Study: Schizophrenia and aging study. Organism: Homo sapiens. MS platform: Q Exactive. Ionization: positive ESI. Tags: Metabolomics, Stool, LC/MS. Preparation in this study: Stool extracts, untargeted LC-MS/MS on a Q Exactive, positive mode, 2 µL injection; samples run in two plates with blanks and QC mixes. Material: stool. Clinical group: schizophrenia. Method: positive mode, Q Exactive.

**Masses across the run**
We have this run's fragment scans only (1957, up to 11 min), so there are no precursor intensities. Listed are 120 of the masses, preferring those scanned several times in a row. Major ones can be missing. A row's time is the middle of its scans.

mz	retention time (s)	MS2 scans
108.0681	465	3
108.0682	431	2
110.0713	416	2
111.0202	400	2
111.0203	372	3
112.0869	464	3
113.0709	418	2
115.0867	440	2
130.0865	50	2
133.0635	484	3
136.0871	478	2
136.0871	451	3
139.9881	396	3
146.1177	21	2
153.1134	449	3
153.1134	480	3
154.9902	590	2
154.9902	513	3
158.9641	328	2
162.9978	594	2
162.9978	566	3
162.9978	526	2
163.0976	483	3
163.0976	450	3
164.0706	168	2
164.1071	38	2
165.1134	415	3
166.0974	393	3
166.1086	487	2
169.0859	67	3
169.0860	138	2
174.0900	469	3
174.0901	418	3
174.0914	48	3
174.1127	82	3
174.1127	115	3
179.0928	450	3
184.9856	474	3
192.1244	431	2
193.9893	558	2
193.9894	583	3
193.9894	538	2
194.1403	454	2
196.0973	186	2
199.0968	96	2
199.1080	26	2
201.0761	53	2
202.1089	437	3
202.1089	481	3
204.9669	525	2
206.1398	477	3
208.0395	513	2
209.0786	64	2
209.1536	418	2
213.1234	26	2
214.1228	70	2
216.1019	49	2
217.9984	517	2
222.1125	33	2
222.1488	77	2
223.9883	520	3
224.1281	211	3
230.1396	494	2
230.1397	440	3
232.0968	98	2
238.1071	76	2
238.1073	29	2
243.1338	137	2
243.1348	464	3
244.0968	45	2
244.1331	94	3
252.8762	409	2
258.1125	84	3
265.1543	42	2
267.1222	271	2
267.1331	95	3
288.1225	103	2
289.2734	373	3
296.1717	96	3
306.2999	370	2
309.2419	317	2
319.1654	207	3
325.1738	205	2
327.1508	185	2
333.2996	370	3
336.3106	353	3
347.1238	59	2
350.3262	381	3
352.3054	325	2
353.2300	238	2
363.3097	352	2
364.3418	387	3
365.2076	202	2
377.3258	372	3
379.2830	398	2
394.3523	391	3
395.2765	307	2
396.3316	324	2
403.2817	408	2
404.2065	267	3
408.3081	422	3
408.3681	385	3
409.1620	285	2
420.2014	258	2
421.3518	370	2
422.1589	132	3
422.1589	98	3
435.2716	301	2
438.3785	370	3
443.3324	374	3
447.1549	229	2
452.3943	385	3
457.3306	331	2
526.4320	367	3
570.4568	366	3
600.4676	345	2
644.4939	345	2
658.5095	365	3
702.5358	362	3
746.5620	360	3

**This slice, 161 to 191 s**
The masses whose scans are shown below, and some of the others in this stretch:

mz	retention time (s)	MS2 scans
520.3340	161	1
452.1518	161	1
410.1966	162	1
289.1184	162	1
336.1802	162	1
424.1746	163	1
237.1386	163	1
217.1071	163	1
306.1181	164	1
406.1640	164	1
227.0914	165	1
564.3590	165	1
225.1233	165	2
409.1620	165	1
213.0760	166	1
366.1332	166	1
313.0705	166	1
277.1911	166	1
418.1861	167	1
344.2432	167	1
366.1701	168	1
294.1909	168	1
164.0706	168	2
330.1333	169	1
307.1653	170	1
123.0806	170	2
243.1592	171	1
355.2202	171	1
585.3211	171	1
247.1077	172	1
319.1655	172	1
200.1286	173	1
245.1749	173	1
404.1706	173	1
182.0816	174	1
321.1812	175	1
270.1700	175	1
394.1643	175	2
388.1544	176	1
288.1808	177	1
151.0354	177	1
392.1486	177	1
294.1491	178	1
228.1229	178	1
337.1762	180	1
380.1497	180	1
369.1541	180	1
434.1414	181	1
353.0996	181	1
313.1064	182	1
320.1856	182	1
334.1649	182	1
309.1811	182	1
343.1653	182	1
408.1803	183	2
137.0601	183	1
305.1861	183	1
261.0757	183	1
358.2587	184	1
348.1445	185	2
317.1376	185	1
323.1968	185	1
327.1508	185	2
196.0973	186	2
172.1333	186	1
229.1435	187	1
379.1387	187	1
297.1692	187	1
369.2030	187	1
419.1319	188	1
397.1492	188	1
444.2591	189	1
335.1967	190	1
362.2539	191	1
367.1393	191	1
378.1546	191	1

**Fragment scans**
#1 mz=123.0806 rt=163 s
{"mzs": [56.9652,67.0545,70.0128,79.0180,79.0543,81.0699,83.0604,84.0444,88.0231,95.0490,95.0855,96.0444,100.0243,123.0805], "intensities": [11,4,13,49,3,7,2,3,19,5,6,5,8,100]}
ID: C8H11O+; most likely C8H10O as [M+H]+. No structure assigned. Confidence 0.98.
Peak assignments:
123.0805 precursor
95.0855 C7H11+ (loss of CO)
95.0490 C6H7O+ (loss of C2H4)
81.0699 C6H9+ (loss of C2H2O)
79.0543 C6H7+ (loss of C2H4O)
79.0180 C5H3O+ (loss of C3H8)
67.0545 C5H7+ (loss of C3H4O)

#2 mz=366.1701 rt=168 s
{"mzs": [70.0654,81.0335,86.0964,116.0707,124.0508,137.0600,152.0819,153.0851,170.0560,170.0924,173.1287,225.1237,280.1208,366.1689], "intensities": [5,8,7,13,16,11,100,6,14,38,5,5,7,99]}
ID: Low-mass fragments fit 173.1287 C8H17N2O2+, 170.0924 C7H12N3O2+, 152.0819 C7H10N3O+, 137.0600 C8H9O2+, 124.0508 C5H6N3O+, 116.0707 C5H10NO2+, 86.0964 C5H12N+, 81.0335 C5H5O+.

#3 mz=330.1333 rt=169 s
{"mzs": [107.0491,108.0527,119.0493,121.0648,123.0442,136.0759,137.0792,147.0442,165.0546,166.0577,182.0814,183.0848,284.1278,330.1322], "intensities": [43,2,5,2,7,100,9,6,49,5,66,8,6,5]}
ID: Level 3: related to the [M+H]+ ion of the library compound, O=C(CCc1ccccc1)NC(Cc1ccc(O)cc1)C(=O)O, with +O (+15.9949 Da). Ion C18H20NO5+, neutral C18H19NO5. Reads as an extra oxygen (hydroxylated or oxidized form). The link is tentative.
Peak assignments:
330.1322 precursor
284.1278 C17H18NO3+ (loss of CH2O2)
182.0814 C9H12NO3+ (loss of C9H8O2)
165.0546 C9H9O3+ (loss of C9H11NO2)
147.0442 C9H7O2+ (loss of C9H13NO3)
136.0759 C8H10NO+ (loss of C10H10O4)
123.0442 C7H7O2+
121.0648 C8H9O+
119.0493 C8H7O+
107.0491 C7H7O+

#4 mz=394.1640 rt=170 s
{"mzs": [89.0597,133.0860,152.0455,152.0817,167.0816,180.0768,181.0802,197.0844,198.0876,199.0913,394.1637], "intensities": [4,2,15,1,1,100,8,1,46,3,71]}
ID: Candidate ion formulas, none certain: C15H28N3O7S+ 0.65. If C15H28N3O7S+: assigned product ions: 198.0876 C8H12N3O3+, 180.0768 C8H10N3O2+, 152.0455 C6H6N3O2+.

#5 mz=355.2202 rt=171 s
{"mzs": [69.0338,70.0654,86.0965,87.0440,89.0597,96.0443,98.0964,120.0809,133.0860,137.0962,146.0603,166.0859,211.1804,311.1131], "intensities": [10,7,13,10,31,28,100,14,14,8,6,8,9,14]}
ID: Low-mass fragments fit 137.0962 C9H13O+, 133.0860 C6H13O3+, 120.0809 C8H10N+, 98.0964 C6H12N+, 96.0443 C5H6NO+, 89.0597 C4H9O2+, 87.0440 C4H7O2+, 86.0965 C5H12N+, 70.0654 C4H8N+, 69.0338 C4H5O+.

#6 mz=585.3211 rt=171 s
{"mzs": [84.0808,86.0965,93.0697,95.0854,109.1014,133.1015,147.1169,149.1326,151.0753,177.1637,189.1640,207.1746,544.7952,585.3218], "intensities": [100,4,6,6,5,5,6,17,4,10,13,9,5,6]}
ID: Low-mass fragments fit 149.1326 C11H17+, 147.1169 C11H15+, 109.1014 C8H13+, 95.0854 C7H11+, 93.0697 C7H9+, 84.0808 C5H10N+.

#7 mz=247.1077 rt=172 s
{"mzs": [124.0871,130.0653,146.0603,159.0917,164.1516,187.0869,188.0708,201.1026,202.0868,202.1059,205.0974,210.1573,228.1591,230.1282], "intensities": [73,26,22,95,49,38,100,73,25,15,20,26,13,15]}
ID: [M+H]+ of C13H14N2O3; best candidate, uncertain: N-Acetyltryptophan, CC(=O)NC(Cc1c[nH]c2ccccc12)C(=O)O. Confidence 0.52.
Peak assignments:
205.0974 C11H13N2O2+ (loss of C2H2O)
202.0868 C12H12NO2+ (loss of CH3NO)
201.1026 C12H13N2O+ (loss of CH2O2)
188.0708 C11H10NO2+ (loss of C2H5NO)
187.0869 C11H11N2O+ (loss of C2H4O2)
159.0917 C10H11N2+ (loss of C3H4O3)
146.0603 C9H8NO+ (loss of C4H7NO2)
130.0653 C9H8N+ (loss of C4H7NO3)
Ranked candidates for C13H14N2O3 [M+H]+:
0.52 N-Acetyltryptophan, CC(=O)NC(Cc1c[nH]c2ccccc12)C(=O)O
0.48 none of these

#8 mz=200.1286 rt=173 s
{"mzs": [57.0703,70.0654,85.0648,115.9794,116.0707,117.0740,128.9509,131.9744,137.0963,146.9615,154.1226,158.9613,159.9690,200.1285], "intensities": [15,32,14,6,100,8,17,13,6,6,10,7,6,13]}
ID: C10H18NO3+; most likely C10H17NO3 as [M+H]+. No structure assigned. Confidence 0.93. Class: Carboxylic acids and derivatives.
Peak assignments:
200.1285 precursor
154.1226 C9H16NO+ (loss of CH2O2)
137.0963 C9H13O+ (loss of CH5NO2)
116.0707 C5H10NO2+ (loss of C5H8O)
85.0648 C5H9O+ (loss of C5H9NO2)
70.0654 C4H8N+ (loss of C6H10O3)
57.0703 C4H9+ (loss of C6H9NO3)
Ranked candidates for C10H17NO3 [M+H]+:
0.07 1-(3-methylbutanoyl)pyrrolidine-2-carboxylic acid, CC(C)CC(=O)N1CCCC1C(=O)O
0.04 1-pentanoylpyrrolidine-2-carboxylic acid, CCCCC(=O)N1CCCC1C(=O)O (in silico)
0.89 none of these

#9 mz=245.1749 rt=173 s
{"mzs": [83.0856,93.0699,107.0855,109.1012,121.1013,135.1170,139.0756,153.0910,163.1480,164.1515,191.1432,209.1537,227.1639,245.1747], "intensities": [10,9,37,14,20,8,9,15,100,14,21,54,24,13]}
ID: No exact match. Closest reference: 3-hydroxylauric acid, CCCCCCCCCC(O)CC(=O)O ([M+H]+ 217.1798), shifted by +27.9949 (+CO). That gives C13H24O4 ([M+H]+). Treat the relationship as a lead only.
Peak assignments:
245.1747 precursor
227.1639 C13H23O3+ (loss of H2O)
209.1537 C13H21O2+ (loss of 2 H2O)
191.1432 C13H19O+ (loss of 3 H2O)
163.1480 C12H19+
135.1170 C10H15+
121.1013 C9H13+
109.1012 C8H13+ (loss of C5H12O4)
107.0855 C8H11+
93.0699 C7H9+
83.0856 C6H11+ (loss of C7H14O4)

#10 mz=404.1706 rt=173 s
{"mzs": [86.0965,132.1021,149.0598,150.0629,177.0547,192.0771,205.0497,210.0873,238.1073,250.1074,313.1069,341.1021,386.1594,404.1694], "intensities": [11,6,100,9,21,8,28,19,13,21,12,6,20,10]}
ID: Ion formula C21H26NO7+; adduct and structure open. Confidence 0.99.
Peak assignments:
404.1694 precursor
386.1594 C21H24NO6+ (loss of H2O)
341.1021 C19H17O6+
313.1069 C18H17O5+ (loss of C3H9NO2)
250.1074 C13H16NO4+ (loss of C8H10O3)
238.1073 C12H16NO4+ (loss of C9H10O3)
205.0497 C11H9O4+ (loss of C10H17NO3)
177.0547 C10H9O3+
149.0598 C9H9O2+
132.1021 C6H14NO2+
86.0965 C5H12N+

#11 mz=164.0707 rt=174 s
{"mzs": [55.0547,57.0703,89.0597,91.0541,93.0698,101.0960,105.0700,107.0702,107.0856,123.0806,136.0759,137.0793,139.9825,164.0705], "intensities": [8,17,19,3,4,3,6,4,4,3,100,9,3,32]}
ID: Ion formula C9H10NO2+; adduct and structure open. Confidence 1.00.
Peak assignments:
164.0705 precursor
136.0759 C8H10NO+ (loss of CO)
105.0700 C8H9+ (loss of CHNO2)
55.0547 C4H7+ (loss of C5H3NO2)
Ranked candidates for C9H11NO3 [M+H-H2O]+:
0.15 Tyrosine, NC(Cc1ccc(O)cc1)C(=O)O
0.85 none of these

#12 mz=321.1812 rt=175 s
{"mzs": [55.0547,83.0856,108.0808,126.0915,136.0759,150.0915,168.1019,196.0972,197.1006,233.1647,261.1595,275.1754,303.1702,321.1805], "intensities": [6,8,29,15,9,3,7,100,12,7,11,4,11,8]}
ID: Ion formula probably C17H25N2O4+. Confidence 0.81.
Peak assignments:
321.1805 precursor
303.1702 C17H23N2O3+ (loss of H2O)
261.1595 C15H21N2O2+ (loss of C2H4O2)
233.1647 C14H21N2O+ (loss of C3H4O3)
196.0972 C10H14NO3+ (loss of C7H11NO)
168.1019 C9H14NO2+ (loss of C8H11NO2)
136.0759 C8H10NO+ (loss of C9H15NO3)
126.0915 C7H12NO+ (loss of C10H13NO3)
108.0808 C7H10N+
83.0856 C6H11+
55.0547 C4H7+

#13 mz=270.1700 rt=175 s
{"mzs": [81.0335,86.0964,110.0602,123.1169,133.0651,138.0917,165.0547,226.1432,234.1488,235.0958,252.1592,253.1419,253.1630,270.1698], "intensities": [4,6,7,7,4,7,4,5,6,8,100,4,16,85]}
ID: Ion formula C14H24NO4+; adduct and structure open. Confidence 1.00.
Peak assignments:
270.1698 precursor
252.1592 C14H22NO3+ (loss of H2O)
234.1488 C14H20NO2+ (loss of 2 H2O)
226.1432 C12H20NO3+ (loss of C2H4O)
138.0917 C8H12NO+ (loss of C6H12O3)
133.0651 C9H9O+
123.1169 C9H15+ (loss of C5H9NO4)
110.0602 C6H8NO+ (loss of C8H16O3)
86.0964 C5H12N+ (loss of C9H12O4)
81.0335 C5H5O+ (loss of C9H19NO3)

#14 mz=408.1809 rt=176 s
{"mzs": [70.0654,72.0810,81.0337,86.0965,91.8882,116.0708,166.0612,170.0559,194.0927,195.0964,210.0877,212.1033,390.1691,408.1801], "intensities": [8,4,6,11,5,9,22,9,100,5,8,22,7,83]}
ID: Low-mass fragments fit 170.0559 C6H8N3O3+, 116.0708 C5H10NO2+, 86.0965 C5H12N+, 81.0337 C5H5O+, 70.0654 C4H8N+. Candidate ion formulas, none certain: C16H30N3O7S+ 0.11.

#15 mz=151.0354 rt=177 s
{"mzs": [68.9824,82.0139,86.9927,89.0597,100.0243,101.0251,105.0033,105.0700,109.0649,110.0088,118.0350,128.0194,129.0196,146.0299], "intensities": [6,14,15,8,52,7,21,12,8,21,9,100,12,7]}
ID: Probably not a sample metabolite as such: magnesium adduct ion, MgC5H7N2O2+. Confidence 0.79.

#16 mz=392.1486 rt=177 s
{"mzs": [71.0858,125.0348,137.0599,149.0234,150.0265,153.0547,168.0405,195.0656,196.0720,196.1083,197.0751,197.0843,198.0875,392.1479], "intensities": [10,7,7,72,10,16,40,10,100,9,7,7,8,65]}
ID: Candidate ion formulas, none certain: C15H26N3O7S+ 0.54. If right, neutral C15H25N3O7S, [M+H]+. If C15H26N3O7S+: fragment formulas: 198.0875 C8H12N3O3+, 197.0843 C7H17O4S+, 196.1083 C9H14N3O2+, 196.0720 C8H10N3O3+, 195.0656 C10H11O4+, 168.0405 C6H6N3O3+, 153.0547 C8H9O3+, 149.0234 C8H5O3+, 137.0599 C8H9O2+, 125.0348 C5H5N2O2+, 71.0858 C5H11+.

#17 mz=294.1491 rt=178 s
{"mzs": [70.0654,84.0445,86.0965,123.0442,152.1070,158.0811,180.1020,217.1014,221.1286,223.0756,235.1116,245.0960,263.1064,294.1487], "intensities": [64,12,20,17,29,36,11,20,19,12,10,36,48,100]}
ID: Losses from the precursor: CH5N to 263.1064. Low-mass fragments fit 158.0811 C7H12NO3+, 123.0442 C7H7O2+, 86.0965 C5H12N+, 84.0445 C4H6NO+, 70.0654 C4H8N+.

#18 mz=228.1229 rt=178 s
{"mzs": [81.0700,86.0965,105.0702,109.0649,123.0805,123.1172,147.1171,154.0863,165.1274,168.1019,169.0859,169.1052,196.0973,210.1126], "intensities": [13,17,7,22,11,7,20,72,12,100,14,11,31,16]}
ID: Ion formula C11H18NO4+; adduct and structure open. Confidence 0.99.
Peak assignments:
210.1126 C11H16NO3+ (loss of H2O)
196.0973 C10H14NO3+ (loss of CH4O)
169.0859 C9H13O3+ (loss of C2H5NO)
168.1019 C9H14NO2+ (loss of C2H4O2)
154.0863 C8H12NO2+ (loss of C3H6O2)
123.1172 C9H15+ (loss of C2H3NO4)
123.0805 C8H11O+ (loss of C3H7NO3)
109.0649 C7H9O+ (loss of C4H9NO3)
105.0702 C8H9+ (loss of C3H9NO4)
86.0965 C5H12N+ (loss of C6H6O4)
81.0700 C6H9+ (loss of C5H9NO4)

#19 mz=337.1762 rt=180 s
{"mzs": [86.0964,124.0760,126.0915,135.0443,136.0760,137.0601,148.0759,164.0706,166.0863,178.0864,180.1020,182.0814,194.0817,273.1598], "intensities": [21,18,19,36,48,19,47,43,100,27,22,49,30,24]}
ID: C17H25N2O5+; most likely C17H24N2O5 as [M+H]+. No structure assigned. Confidence 0.81.
Peak assignments:
273.1598 C16H21N2O2+ (loss of CH2O2 + H2O)
194.0817 C10H12NO3+ (loss of C7H13NO2)
182.0814 C9H12NO3+ (loss of C8H13NO2)
180.1020 C10H14NO2+ (loss of C7H11NO3)
178.0864 C10H12NO2+ (loss of C7H13NO3)
166.0863 C9H12NO2+ (loss of C8H13NO3)
164.0706 C9H10NO2+ (loss of C8H15NO3)
148.0759 C9H10NO+ (loss of C8H15NO4)
137.0601 C8H9O2+
136.0760 C8H10NO+
135.0443 C8H7O2+
126.0915 C7H12NO+
124.0760 C7H10NO+
86.0964 C5H12N+

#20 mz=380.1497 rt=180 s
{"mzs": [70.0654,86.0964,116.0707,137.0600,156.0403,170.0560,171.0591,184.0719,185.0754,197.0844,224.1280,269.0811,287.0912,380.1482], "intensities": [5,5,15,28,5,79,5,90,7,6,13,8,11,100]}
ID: Low-mass fragments fit 170.0560 C6H8N3O3+, 137.0600 C8H9O2+, 116.0707 C5H10NO2+, 86.0964 C5H12N+, 70.0654 C4H8N+.

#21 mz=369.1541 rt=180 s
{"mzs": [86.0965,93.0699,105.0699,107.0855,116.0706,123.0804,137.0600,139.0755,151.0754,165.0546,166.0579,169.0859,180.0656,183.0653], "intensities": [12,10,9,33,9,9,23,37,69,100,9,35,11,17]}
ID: Low-mass fragments fit 137.0600 C8H9O2+, 123.0804 C8H11O+, 116.0706 C5H10NO2+, 107.0855 C8H11+, 105.0699 C8H9+, 93.0699 C7H9+, 86.0965 C5H12N+.

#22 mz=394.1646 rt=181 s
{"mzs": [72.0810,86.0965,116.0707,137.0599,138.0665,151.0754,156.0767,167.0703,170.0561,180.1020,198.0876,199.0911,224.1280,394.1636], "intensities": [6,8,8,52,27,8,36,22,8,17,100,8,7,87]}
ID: Low-mass fragments fit 170.0561 C6H8N3O3+, 156.0767 C6H10N3O2+, 138.0665 C6H8N3O+, 116.0707 C5H10NO2+, 86.0965 C5H12N+, 72.0810 C4H10N+.

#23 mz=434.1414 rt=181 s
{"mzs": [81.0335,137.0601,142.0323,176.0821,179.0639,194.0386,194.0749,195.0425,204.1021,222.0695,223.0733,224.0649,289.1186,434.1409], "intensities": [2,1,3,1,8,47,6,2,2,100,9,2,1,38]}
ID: Candidate ion formulas, none certain: C17H28N3O6S2+ 0.41.

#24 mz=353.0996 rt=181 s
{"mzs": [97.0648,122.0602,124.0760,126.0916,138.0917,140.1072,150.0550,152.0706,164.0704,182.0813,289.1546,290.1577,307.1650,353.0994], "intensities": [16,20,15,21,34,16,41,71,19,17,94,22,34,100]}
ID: Ion formula probably C18H18NaO6+. This ion alone may not settle the call. Some main peaks are unassigned, so the spectrum may be mixed.

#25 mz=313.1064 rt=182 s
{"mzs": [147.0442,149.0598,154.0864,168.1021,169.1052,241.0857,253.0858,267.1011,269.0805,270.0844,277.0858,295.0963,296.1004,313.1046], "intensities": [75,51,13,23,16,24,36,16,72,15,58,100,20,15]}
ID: Ion formula C18H17O5+; adduct and structure open. Confidence 1.00.
Peak assignments:
313.1046 precursor
295.0963 C18H15O4+ (loss of H2O)
277.0858 C18H13O3+ (loss of 2 H2O)
269.0805 C16H13O4+ (loss of C2H4O)
267.1011 C17H15O3+ (loss of CH2O2)
253.0858 C16H13O3+ (loss of C2H4O2)
241.0857 C15H13O3+ (loss of C3H4O2)
149.0598 C9H9O2+ (loss of C9H8O3)
147.0442 C9H7O2+ (loss of C9H10O3)

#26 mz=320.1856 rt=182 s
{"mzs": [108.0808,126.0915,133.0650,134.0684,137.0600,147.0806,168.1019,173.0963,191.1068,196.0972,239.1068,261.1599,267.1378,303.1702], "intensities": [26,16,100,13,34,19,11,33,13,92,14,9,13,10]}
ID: Ion formula C18H26NO4+; adduct and structure open. Confidence 1.00.
Peak assignments:
267.1378 C18H19O2+ (loss of 2 H2O + NH3)
239.1068 C16H15O2+
196.0972 C10H14NO3+ (loss of C8H12O)
191.1068 C12H15O2+ (loss of C6H11NO2)
173.0963 C12H13O+ (loss of C6H13NO3)
168.1019 C9H14NO2+ (loss of C9H12O2)
147.0806 C10H11O+ (loss of C8H15NO3)
137.0600 C8H9O2+ (loss of C10H17NO2)
133.0650 C9H9O+ (loss of C9H17NO3)

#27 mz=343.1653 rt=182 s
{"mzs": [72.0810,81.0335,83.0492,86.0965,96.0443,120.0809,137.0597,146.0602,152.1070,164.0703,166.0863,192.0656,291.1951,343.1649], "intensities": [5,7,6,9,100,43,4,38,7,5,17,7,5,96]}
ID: C19H23N2O4+; most likely C19H22N2O4 as [M+H]+. No structure assigned. Confidence 0.85.
Peak assignments:
343.1649 precursor
192.0656 C10H10NO3+ (loss of C9H13NO)
166.0863 C9H12NO2+ (loss of C10H11NO2)
164.0703 C9H10NO2+ (loss of C10H13NO2)
152.1070 C9H14NO+ (loss of C10H9NO3)
146.0602 C9H8NO+ (loss of C10H15NO3)
137.0597 C8H9O2+
120.0809 C8H10N+
96.0443 C5H6NO+
86.0965 C5H12N+
83.0492 C5H7O+
81.0335 C5H5O+
72.0810 C4H10N+

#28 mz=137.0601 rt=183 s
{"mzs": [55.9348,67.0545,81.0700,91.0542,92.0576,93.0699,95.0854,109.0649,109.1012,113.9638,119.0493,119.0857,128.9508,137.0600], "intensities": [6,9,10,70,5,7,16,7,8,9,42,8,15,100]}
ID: C8H9O2+; most likely C8H8O2 as [M+H]+. No structure assigned. Confidence 0.92.
Peak assignments:
137.0600 precursor
119.0493 C8H7O+ (loss of H2O)
109.0649 C7H9O+ (loss of CO)
93.0699 C7H9+ (loss of CO2)
91.0542 C7H7+ (loss of CH2O2)
81.0700 C6H9+ (loss of C2O2)
67.0545 C5H7+ (loss of C3H2O2)
Ranked candidates for C8H8O2 [M+H]+:
0.16 Phenylacetic acid, O=C(O)Cc1ccccc1
0.05 2'-Hydroxyacetophenone, CC(=O)c1ccccc1O
0.04 3,4-Dihydroxystyrene, C=Cc1ccc(O)c(O)c1
0.75 none of these

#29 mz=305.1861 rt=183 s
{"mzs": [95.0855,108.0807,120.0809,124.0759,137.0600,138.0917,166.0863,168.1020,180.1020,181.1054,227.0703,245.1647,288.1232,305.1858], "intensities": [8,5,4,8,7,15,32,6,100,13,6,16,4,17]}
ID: Ion formula C17H25N2O3+; adduct and structure open. Confidence 0.98.
Peak assignments:
305.1858 precursor
245.1647 C15H21N2O+ (loss of C2H4O2)
180.1020 C10H14NO2+ (loss of C7H11NO)
168.1020 C9H14NO2+ (loss of C8H11NO)
166.0863 C9H12NO2+ (loss of C8H13NO)
138.0917 C8H12NO+ (loss of C9H13NO2)
137.0600 C8H9O2+ (loss of C9H16N2O)
124.0759 C7H10NO+ (loss of C10H15NO2)
108.0807 C7H10N+ (loss of C10H15NO3)
95.0855 C7H11+

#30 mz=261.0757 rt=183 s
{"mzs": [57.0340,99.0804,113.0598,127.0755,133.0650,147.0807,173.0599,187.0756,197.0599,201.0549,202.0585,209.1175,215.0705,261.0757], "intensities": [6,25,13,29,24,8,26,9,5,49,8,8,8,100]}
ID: Ion formula C14H13O5+; adduct and structure open. Confidence 0.99.
Peak assignments:
261.0757 precursor
215.0705 C13H11O3+ (loss of CH2O2)
201.0549 C12H9O3+ (loss of C2H4O2)
197.0599 C13H9O2+ (loss of CH2O2 + H2O)
187.0756 C12H11O2+ (loss of C2H2O3)
173.0599 C11H9O2+ (loss of C3H4O3)
147.0807 C10H11O+ (loss of C4H2O4)
133.0650 C9H9O+ (loss of C5H4O4)
113.0598 C6H9O2+ (loss of C8H4O3)
57.0340 C3H5O+

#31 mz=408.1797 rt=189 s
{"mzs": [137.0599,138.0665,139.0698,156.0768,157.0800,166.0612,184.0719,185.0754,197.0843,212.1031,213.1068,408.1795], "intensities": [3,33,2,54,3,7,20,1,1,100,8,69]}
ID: Low-mass fragments fit 156.0768 C6H10N3O2+, 138.0665 C6H8N3O+. Candidate ion formulas, none certain: C16H30N3O7S+ 0.27.

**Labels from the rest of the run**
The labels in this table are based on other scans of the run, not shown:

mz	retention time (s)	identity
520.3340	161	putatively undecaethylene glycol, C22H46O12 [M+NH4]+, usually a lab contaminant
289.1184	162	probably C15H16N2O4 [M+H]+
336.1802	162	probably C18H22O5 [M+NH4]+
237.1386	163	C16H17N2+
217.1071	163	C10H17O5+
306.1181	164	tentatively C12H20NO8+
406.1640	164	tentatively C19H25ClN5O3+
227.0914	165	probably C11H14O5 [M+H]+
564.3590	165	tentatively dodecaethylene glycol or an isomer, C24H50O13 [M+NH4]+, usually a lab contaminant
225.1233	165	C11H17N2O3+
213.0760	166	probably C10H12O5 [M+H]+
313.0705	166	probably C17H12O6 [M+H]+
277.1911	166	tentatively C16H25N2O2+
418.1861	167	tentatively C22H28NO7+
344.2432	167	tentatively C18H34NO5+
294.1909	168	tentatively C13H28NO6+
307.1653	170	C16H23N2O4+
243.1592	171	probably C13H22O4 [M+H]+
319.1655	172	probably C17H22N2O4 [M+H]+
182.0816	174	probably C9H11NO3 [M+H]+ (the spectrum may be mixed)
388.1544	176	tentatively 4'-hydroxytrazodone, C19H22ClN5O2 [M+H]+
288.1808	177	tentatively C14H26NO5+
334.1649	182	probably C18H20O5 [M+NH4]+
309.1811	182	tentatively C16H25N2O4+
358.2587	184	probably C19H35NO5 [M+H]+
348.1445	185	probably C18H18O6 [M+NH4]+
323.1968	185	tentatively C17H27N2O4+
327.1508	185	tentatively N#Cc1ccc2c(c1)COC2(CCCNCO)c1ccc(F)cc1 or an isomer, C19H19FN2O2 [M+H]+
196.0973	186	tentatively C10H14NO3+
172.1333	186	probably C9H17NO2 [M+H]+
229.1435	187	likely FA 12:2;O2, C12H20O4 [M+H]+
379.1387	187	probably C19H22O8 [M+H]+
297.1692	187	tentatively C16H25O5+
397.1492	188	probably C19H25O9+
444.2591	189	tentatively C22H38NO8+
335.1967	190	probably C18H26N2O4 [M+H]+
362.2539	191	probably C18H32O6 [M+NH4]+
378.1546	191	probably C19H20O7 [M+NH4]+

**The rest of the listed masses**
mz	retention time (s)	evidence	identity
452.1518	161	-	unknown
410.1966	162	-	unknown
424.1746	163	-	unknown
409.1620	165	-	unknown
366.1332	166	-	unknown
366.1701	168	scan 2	unknown
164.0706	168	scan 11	C9H10NO2+
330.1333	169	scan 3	probably C18H19NO5 [M+H]+
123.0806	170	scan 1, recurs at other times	probably C8H10O [M+H]+ (perhaps background, or a peak's tail)
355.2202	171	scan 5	unknown
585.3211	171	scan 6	unknown
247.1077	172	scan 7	tentatively N-Acetyltryptophan, C13H14N2O3 [M+H]+
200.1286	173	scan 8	probably C10H17NO3 [M+H]+
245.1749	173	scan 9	probably C13H24O4 [M+H]+
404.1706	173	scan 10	C21H26NO7+
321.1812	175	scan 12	tentatively C17H25N2O4+
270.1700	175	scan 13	C14H24NO4+
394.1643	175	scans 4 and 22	unknown
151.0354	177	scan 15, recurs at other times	probably a magnesium adduct ion (perhaps background, or a peak's tail)
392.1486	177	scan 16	unknown
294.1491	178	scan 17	unknown
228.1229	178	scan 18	C11H18NO4+
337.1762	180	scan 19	probably C17H24N2O5 [M+H]+
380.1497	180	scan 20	unknown
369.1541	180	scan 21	unknown
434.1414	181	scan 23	unknown
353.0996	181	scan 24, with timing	probably [M+Na]+ of the molecule that gives 348.1445 (C18H18O6)
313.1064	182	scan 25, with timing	probably [M+H-H2O]+ of the molecule that gives 348.1445 (C18H18O6)
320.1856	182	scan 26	C18H26NO4+
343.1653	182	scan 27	probably C19H22N2O4 [M+H]+
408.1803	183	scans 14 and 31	unknown
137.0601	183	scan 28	probably C8H8O2 [M+H]+
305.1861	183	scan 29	C17H25N2O3+
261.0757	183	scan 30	C14H13O5+
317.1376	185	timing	probably [M+H]+ of the molecule that gives 334.1649 (C18H20O5)
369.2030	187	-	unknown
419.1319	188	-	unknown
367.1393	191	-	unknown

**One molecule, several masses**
- At 182 s, 2 masses probably come from one molecule, C18H20O5: 334.1649 [M+NH4]+ and 317.1376 [M+H]+.
- At 185 s, 3 masses probably come from one molecule, C18H18O6: 348.1445 [M+NH4]+, 353.0996 [M+Na]+ and 313.1064 [M+H-H2O]+.